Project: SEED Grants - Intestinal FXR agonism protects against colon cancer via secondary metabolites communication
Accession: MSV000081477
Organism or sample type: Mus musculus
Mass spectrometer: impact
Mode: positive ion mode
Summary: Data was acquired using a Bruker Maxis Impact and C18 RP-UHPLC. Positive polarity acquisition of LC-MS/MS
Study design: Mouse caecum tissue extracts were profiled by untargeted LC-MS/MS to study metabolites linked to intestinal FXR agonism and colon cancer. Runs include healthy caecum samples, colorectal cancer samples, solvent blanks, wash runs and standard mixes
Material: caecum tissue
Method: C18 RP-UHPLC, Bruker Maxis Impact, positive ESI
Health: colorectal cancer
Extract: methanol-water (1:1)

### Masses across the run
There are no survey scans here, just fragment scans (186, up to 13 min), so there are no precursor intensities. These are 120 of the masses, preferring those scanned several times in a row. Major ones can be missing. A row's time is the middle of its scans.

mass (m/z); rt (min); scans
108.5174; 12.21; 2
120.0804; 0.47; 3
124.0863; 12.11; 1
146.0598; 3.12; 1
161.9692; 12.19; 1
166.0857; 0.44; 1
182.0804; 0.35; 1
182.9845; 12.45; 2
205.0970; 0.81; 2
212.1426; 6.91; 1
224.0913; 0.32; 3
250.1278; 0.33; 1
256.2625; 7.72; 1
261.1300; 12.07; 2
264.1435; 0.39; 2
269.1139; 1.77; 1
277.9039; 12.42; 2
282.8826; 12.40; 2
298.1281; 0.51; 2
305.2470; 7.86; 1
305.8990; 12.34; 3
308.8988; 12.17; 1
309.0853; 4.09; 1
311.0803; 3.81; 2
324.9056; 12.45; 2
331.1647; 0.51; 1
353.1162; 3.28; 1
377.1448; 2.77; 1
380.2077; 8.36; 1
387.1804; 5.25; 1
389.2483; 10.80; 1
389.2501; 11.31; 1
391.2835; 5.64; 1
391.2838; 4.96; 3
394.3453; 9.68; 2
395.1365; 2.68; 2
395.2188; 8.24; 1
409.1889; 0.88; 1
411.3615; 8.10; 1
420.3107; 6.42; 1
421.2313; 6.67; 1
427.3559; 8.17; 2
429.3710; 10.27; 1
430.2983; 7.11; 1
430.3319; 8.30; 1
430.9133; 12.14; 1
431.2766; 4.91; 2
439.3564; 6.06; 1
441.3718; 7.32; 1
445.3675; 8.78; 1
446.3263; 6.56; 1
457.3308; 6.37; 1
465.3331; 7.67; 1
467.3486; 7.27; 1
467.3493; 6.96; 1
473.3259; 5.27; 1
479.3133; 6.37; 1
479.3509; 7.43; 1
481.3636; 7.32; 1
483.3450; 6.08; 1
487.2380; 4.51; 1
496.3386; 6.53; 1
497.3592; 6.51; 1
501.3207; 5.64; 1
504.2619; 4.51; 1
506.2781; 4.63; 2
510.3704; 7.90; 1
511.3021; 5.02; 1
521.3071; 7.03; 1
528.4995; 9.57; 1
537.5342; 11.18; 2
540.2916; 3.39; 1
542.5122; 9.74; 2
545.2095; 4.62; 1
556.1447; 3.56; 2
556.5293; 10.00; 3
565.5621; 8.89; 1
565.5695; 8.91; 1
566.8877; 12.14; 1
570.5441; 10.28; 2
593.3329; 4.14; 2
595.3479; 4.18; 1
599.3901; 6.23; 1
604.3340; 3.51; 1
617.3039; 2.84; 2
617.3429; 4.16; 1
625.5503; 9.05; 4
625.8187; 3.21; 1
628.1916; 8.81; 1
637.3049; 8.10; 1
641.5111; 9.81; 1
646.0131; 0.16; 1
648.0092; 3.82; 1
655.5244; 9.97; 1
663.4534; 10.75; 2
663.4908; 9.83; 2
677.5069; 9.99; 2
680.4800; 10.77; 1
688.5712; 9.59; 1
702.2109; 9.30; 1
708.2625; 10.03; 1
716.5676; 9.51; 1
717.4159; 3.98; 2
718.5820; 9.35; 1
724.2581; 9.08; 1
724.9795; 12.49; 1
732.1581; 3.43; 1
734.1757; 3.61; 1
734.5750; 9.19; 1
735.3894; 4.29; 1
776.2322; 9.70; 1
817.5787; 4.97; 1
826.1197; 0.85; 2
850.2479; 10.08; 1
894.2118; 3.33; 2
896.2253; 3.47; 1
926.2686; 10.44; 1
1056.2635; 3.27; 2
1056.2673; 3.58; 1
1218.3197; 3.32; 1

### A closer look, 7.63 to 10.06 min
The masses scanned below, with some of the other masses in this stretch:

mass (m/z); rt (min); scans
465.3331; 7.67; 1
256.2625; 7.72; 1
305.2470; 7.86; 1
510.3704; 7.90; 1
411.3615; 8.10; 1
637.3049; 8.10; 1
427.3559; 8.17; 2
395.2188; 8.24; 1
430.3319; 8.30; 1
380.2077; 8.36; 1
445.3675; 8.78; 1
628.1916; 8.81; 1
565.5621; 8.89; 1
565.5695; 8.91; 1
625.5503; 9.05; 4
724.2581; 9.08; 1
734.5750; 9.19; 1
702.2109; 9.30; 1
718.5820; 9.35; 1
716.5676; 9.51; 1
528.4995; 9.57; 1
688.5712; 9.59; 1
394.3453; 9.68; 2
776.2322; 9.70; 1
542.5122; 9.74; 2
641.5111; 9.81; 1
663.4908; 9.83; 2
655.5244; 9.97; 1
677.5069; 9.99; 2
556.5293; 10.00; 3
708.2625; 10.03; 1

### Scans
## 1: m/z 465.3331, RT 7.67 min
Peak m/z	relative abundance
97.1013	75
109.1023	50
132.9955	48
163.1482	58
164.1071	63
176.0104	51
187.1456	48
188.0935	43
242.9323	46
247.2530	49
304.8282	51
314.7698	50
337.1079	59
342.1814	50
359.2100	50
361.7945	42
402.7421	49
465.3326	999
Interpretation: Ion formula probably C29H46NaO3+. This scan alone may not settle the call.

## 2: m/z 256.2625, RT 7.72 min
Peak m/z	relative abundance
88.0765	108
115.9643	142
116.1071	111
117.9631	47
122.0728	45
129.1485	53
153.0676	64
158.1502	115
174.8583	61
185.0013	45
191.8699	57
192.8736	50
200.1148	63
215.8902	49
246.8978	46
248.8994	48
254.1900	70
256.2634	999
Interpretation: Ion formula probably C16H34NO+. This scan alone may not settle the call.

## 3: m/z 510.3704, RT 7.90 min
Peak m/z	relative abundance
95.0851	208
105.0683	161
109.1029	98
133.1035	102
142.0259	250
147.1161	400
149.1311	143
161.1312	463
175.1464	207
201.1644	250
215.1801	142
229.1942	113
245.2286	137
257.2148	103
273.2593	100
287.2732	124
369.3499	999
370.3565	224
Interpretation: [M+H]+ of C29H52NO4P; best candidate, uncertain: CC(C)CCCC(C)C1CCC2C3CC=C4CC(OP(=O)(O)OCCN)CCC4(C)C3CCC12C. Confidence 0.54.
Ranked candidates for C29H52NO4P [M+H]+:
  CC(C)CCCC(C)C1CCC2C3CC=C4CC(OP(=O)(O)OCCN)CCC4(C)C3CCC12C, p=0.54
  CC(C)CCCC(C)C1CCC2C3CC=C4CC(NCCOP(=O)(O)O)CCC4(C)C3CCC12C (in silico), p=0.04
  other, p=0.42
Peaks:
  95.0851 C7H11+
  142.0259 C2H9NO4P+
  147.1161 C11H15+
  149.1311 C11H17+
  161.1312 C12H17+
  175.1464 C13H19+
  229.1942 C17H25+
  287.2732 C21H35+
  369.3499 C27H45+

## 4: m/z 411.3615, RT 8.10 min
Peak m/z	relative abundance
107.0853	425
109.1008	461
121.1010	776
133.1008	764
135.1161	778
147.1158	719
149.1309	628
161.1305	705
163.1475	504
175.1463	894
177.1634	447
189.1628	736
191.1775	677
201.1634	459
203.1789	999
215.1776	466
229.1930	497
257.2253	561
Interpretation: Likely formula C29H46O ([M+H]+, ion C29H47O+). Confidence 0.83.
Ranked candidates for C29H46O [M+H]+:
  CC1(C)CCC2CCC3(C)C(=CCC4C5(C)CCC(=O)C(C)(C)C5CCC43C)C2C1, p=0.29
  CC1CCC2(C)CCC3(C)C(=CCC4C5(C)CCC(=O)C(C)C5CCC43C)C2C1C, p=0.03
  other, p=0.68
Peaks:
  107.0853 C8H11+
  109.1008 C8H13+
  121.1010 C9H13+
  133.1008 C10H13+
  135.1161 C10H15+
  147.1158 C11H15+
  149.1309 C11H17+
  163.1475 C12H19+
  175.1463 C13H19+
  177.1634 C13H21+
  189.1628 C14H21+
  201.1634 C15H21+
  203.1789 C15H23+
  215.1776 C16H23+
  229.1930 C17H25+
  257.2253 C19H29+

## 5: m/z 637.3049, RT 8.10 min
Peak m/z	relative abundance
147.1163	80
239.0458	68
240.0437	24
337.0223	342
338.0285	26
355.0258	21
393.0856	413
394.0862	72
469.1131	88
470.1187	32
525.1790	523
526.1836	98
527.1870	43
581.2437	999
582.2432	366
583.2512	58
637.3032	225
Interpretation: Ion formula probably C33H51O8P2+.

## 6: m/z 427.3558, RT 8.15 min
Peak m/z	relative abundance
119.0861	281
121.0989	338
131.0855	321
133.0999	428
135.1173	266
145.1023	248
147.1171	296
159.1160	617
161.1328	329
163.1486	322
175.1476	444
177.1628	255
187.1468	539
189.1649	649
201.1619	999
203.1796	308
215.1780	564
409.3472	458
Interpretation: Ion formula probably C29H47O2+. This scan alone may not settle the call. Confidence 0.88.
Ranked candidates for C29H46O2 [M+H]+:
  Cholesta-3,5-dien-3-ol acetate, CC(=O)OC1=CC2=CCC3C(CCC4(C)C(C(C)CCCC(C)C)CCC34)C2(C)CC1, p=0.28
  CC(C)=CCCC(C)=CCCC(C)CCCC1(C)CCc2c(C)c(O)c(C)c(C)c2O1, p=0.08
  other, p=0.64
Peaks:
  131.0855 C10H11+
  133.0999 C10H13+
  147.1171 C11H15+
  159.1160 C12H15+
  175.1476 C13H19+
  177.1628 C13H21+
  187.1468 C14H19+
  201.1619 C15H21+
  215.1780 C16H23+

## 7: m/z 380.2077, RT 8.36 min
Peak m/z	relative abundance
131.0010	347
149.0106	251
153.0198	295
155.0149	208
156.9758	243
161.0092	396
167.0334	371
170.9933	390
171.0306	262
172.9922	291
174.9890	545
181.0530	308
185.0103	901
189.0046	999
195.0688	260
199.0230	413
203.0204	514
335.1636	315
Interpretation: Likely metal adduct ion. Confidence 0.60.

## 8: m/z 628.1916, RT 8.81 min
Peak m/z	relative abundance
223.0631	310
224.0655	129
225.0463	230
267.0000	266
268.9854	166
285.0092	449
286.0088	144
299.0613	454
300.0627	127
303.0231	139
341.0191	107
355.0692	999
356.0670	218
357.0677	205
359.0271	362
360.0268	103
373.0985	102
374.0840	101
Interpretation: Likely siloxane background ion. Confidence 0.95.

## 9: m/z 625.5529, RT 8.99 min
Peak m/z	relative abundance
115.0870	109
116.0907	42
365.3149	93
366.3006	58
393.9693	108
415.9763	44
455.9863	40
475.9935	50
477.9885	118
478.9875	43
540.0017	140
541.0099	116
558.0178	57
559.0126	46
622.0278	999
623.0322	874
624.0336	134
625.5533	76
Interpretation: Ion formula C37H73N2O5+; adduct and structure open. Some main peaks are unassigned, so the spectrum may be mixed.

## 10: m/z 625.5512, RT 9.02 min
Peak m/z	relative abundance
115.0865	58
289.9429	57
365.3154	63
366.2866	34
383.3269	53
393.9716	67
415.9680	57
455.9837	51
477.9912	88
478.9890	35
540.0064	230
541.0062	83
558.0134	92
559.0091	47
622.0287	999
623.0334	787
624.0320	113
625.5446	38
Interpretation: Ion formula C37H73N2O5+; adduct and structure open. Some main peaks are unassigned, so the spectrum may be mixed.

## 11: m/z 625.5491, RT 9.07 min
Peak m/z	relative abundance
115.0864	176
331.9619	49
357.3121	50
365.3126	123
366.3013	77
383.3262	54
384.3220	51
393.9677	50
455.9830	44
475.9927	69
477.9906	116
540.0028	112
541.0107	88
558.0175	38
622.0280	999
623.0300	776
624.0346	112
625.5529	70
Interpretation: Ion formula C37H73N2O5+; adduct and structure open. Some main peaks are unassigned, so the spectrum may be mixed.

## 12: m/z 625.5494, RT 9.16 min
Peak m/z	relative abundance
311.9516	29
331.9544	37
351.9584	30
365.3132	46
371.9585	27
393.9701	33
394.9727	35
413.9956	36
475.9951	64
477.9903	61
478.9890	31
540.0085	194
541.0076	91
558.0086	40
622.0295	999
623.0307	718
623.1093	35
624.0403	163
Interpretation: Ion formula probably C37H73N2O5+. This scan alone may not settle the call. Some main peaks are unassigned, so the spectrum may be mixed.

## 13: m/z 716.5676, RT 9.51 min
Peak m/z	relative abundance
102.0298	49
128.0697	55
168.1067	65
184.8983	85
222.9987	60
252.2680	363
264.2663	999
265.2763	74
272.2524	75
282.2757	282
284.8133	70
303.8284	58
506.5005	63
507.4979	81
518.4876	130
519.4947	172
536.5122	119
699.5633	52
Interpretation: Likely the lipid HexCer 34:1;O3 (C40H77NO9, [M+H]+). This scan alone may not settle the call. Confidence 0.71.
Peaks:
  128.0697 C6H10NO2+
  252.2680 C17H34N+
  264.2663 C18H34N+

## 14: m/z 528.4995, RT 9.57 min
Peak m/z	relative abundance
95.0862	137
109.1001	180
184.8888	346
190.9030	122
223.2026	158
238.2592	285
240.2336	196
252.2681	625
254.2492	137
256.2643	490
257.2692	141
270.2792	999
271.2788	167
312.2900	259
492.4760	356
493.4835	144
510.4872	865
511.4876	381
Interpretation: Ion formula probably C32H66NO4+. This scan alone may not settle the call.

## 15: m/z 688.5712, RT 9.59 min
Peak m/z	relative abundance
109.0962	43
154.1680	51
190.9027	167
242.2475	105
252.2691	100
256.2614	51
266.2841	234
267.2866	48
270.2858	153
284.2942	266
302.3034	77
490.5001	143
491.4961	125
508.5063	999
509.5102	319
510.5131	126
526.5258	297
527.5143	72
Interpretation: Likely formula C39H77NO8 ([M+H]+, ion C39H78NO8+). This scan alone may not settle the call. Confidence 0.93.
Peaks:
  242.2475 C15H32NO+
  256.2614 C16H34NO+
  266.2841 C18H36N+
  284.2942 C18H38NO+
  302.3034 C18H40NO2+
  508.5063 C33H66NO2+
  527.5143 C37H67O+

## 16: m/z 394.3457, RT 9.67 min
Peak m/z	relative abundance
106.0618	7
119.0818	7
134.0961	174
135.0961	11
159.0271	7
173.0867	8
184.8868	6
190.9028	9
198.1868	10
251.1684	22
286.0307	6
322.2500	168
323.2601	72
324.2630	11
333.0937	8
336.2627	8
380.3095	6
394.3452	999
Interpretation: Likely DODPA, CC(C)(C)CC(C)(C)c1ccc(Nc2ccc(C(C)(C)CC(C)(C)C)cc2)cc1 or a close isomer (C28H43N, [M+H]+). This scan alone may not settle the call. Confidence 0.74.
Ranked candidates for C28H43N [M+H]+:
  DODPA, CC(C)(C)CC(C)(C)c1ccc(Nc2ccc(C(C)(C)CC(C)(C)C)cc2)cc1, p=0.43
  CCCCCC(C)(C)c1ccc(Nc2ccc(C(C)(C)CCCCC)cc2)cc1, p=0.09
  CCCC(C)C(C)(C)c1ccc(Nc2ccc(C(C)(C)C(C)CCC)cc2)cc1, p=0.03
  other, p=0.45
Peaks:
  134.0961 C9H12N+
  323.2601 C23H33N+•
  394.3452 C28H44N+ (precursor)

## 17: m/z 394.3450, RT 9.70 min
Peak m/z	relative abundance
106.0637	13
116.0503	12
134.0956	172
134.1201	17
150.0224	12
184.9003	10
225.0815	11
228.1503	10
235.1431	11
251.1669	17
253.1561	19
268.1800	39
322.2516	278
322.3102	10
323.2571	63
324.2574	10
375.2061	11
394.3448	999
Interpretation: Likely DODPA, CC(C)(C)CC(C)(C)c1ccc(Nc2ccc(C(C)(C)CC(C)(C)C)cc2)cc1 (C28H43N, [M+H]+). This scan alone may not settle the call. Confidence 0.72.
Ranked candidates for C28H43N [M+H]+:
  DODPA, CC(C)(C)CC(C)(C)c1ccc(Nc2ccc(C(C)(C)CC(C)(C)C)cc2)cc1, p=0.72
  CCC(C)CC(C)(C)c1ccc(Nc2ccc(C(C)(C)CC(C)(C)C)cc2)cc1, p=0.05
  other, p=0.23
Peaks:
  106.0637 C7H8N+
  134.0956 C9H12N+
  322.2516 C23H32N+ (*C(C)(C)c1ccc(Nc2ccc(C(C)(C)CC(C)(C)C)cc2)cc1)
  394.3448 C28H44N+ (precursor)

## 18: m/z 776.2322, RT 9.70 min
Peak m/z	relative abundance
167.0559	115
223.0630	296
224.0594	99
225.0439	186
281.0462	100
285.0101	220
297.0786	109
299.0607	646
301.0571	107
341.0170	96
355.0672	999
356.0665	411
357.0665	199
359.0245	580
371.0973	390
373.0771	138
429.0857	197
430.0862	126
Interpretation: Likely siloxane background ion. Confidence 0.95.

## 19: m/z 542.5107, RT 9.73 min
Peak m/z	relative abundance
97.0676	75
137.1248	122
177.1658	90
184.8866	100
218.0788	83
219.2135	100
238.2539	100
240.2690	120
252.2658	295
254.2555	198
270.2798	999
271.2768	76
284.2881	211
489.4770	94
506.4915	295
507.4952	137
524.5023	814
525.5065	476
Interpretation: Ion formula C33H68NO4+; adduct and structure open. This scan alone may not settle the call.

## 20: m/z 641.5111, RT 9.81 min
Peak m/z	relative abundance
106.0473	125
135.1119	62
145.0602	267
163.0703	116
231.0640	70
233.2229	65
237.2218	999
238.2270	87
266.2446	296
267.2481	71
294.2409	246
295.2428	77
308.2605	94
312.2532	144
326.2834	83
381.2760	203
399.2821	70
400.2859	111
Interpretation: Ion formula probably C36H69N2O7+. This scan alone may not settle the call.

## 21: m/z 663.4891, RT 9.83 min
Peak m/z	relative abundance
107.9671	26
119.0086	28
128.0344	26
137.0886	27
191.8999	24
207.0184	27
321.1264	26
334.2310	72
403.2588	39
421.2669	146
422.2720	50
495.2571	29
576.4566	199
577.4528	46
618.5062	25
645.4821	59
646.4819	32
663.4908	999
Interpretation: Ion formula C36H68N2NaO7+; adduct and structure open. This scan alone may not settle the call.

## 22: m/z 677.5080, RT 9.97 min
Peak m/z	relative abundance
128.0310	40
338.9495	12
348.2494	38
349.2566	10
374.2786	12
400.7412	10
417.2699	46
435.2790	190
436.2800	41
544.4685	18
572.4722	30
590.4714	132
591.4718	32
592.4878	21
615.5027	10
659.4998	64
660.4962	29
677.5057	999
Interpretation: Likely formula C37H70N2O7 ([M+Na]+, ion C37H70N2NaO7+).

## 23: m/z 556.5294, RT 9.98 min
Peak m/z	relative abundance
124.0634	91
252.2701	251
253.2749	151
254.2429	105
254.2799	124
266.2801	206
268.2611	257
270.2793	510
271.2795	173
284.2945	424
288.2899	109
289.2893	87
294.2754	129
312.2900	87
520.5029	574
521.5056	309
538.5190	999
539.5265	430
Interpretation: Ion formula C34H70NO4+; adduct and structure open. This scan alone may not settle the call.

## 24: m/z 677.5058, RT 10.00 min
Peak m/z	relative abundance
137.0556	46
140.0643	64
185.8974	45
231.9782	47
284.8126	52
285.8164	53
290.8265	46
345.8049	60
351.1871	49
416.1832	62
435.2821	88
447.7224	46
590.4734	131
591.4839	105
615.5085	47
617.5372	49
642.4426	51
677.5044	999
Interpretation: Ion formula C37H70N2NaO7+; adduct and structure open. This scan alone may not settle the call.

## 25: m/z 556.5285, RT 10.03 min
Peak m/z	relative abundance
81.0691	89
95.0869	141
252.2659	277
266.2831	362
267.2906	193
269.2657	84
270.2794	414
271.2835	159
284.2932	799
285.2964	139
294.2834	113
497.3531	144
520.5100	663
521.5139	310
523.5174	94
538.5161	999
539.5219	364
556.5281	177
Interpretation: A weak lead: Cer 34:0;O3, C34H69NO4, [M+H]+. Confidence 0.59.
Peaks:
  81.0691 C6H9+
  266.2831 C18H36N+
  284.2932 C18H38NO+
  538.5161 C34H68NO3+ (H2O lost)
  556.5281 C34H70NO4+ (precursor)

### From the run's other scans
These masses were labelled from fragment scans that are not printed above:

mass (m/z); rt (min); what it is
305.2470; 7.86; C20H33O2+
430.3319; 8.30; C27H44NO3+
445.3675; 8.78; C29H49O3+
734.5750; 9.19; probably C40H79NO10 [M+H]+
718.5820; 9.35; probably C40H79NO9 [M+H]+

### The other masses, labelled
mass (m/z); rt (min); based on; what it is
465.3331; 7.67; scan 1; tentatively C29H46NaO3+
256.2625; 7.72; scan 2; tentatively C16H34NO+
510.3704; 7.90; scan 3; tentatively CC(C)CCCC(C)C1CCC2C3CC=C4CC(OP(=O)(O)OCCN)CCC4(C)C3CCC12C, C29H52NO4P [M+H]+
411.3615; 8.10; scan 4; probably C29H46O [M+H]+
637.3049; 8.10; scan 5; tentatively C33H51O8P2+
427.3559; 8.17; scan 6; tentatively C29H47O2+
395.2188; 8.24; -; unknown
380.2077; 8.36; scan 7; probably a metal adduct ion
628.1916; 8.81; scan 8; probably a siloxane background ion
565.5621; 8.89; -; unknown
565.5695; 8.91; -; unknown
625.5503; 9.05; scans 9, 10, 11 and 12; probably C37H73N2O5+ (the spectrum may be mixed)
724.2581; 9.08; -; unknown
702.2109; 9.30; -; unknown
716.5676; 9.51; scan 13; likely HexCer 34:1;O3, C40H77NO9 [M+H]+
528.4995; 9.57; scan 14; tentatively C32H66NO4+
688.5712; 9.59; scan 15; probably C39H77NO8 [M+H]+
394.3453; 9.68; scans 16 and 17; likely DODPA or an isomer, C28H43N [M+H]+, usually a lab contaminant
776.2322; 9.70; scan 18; probably a siloxane background ion
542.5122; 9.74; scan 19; probably C33H68NO4+
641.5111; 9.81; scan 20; tentatively C36H69N2O7+
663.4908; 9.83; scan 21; probably C36H68N2NaO7+
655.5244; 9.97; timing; probably [M+H]+ of the molecule that gives 677.5069 (C37H70N2O7)
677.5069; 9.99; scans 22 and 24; probably C37H70N2O7 [M+Na]+
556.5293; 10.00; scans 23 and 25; tentatively Cer 34:0;O3, C34H69NO4 [M+H]+
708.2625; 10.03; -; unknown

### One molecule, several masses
- At 9.99 min, 2 masses probably come from one molecule, C37H70N2O7: 677.5069 [M+Na]+ and 655.5244 [M+H]+.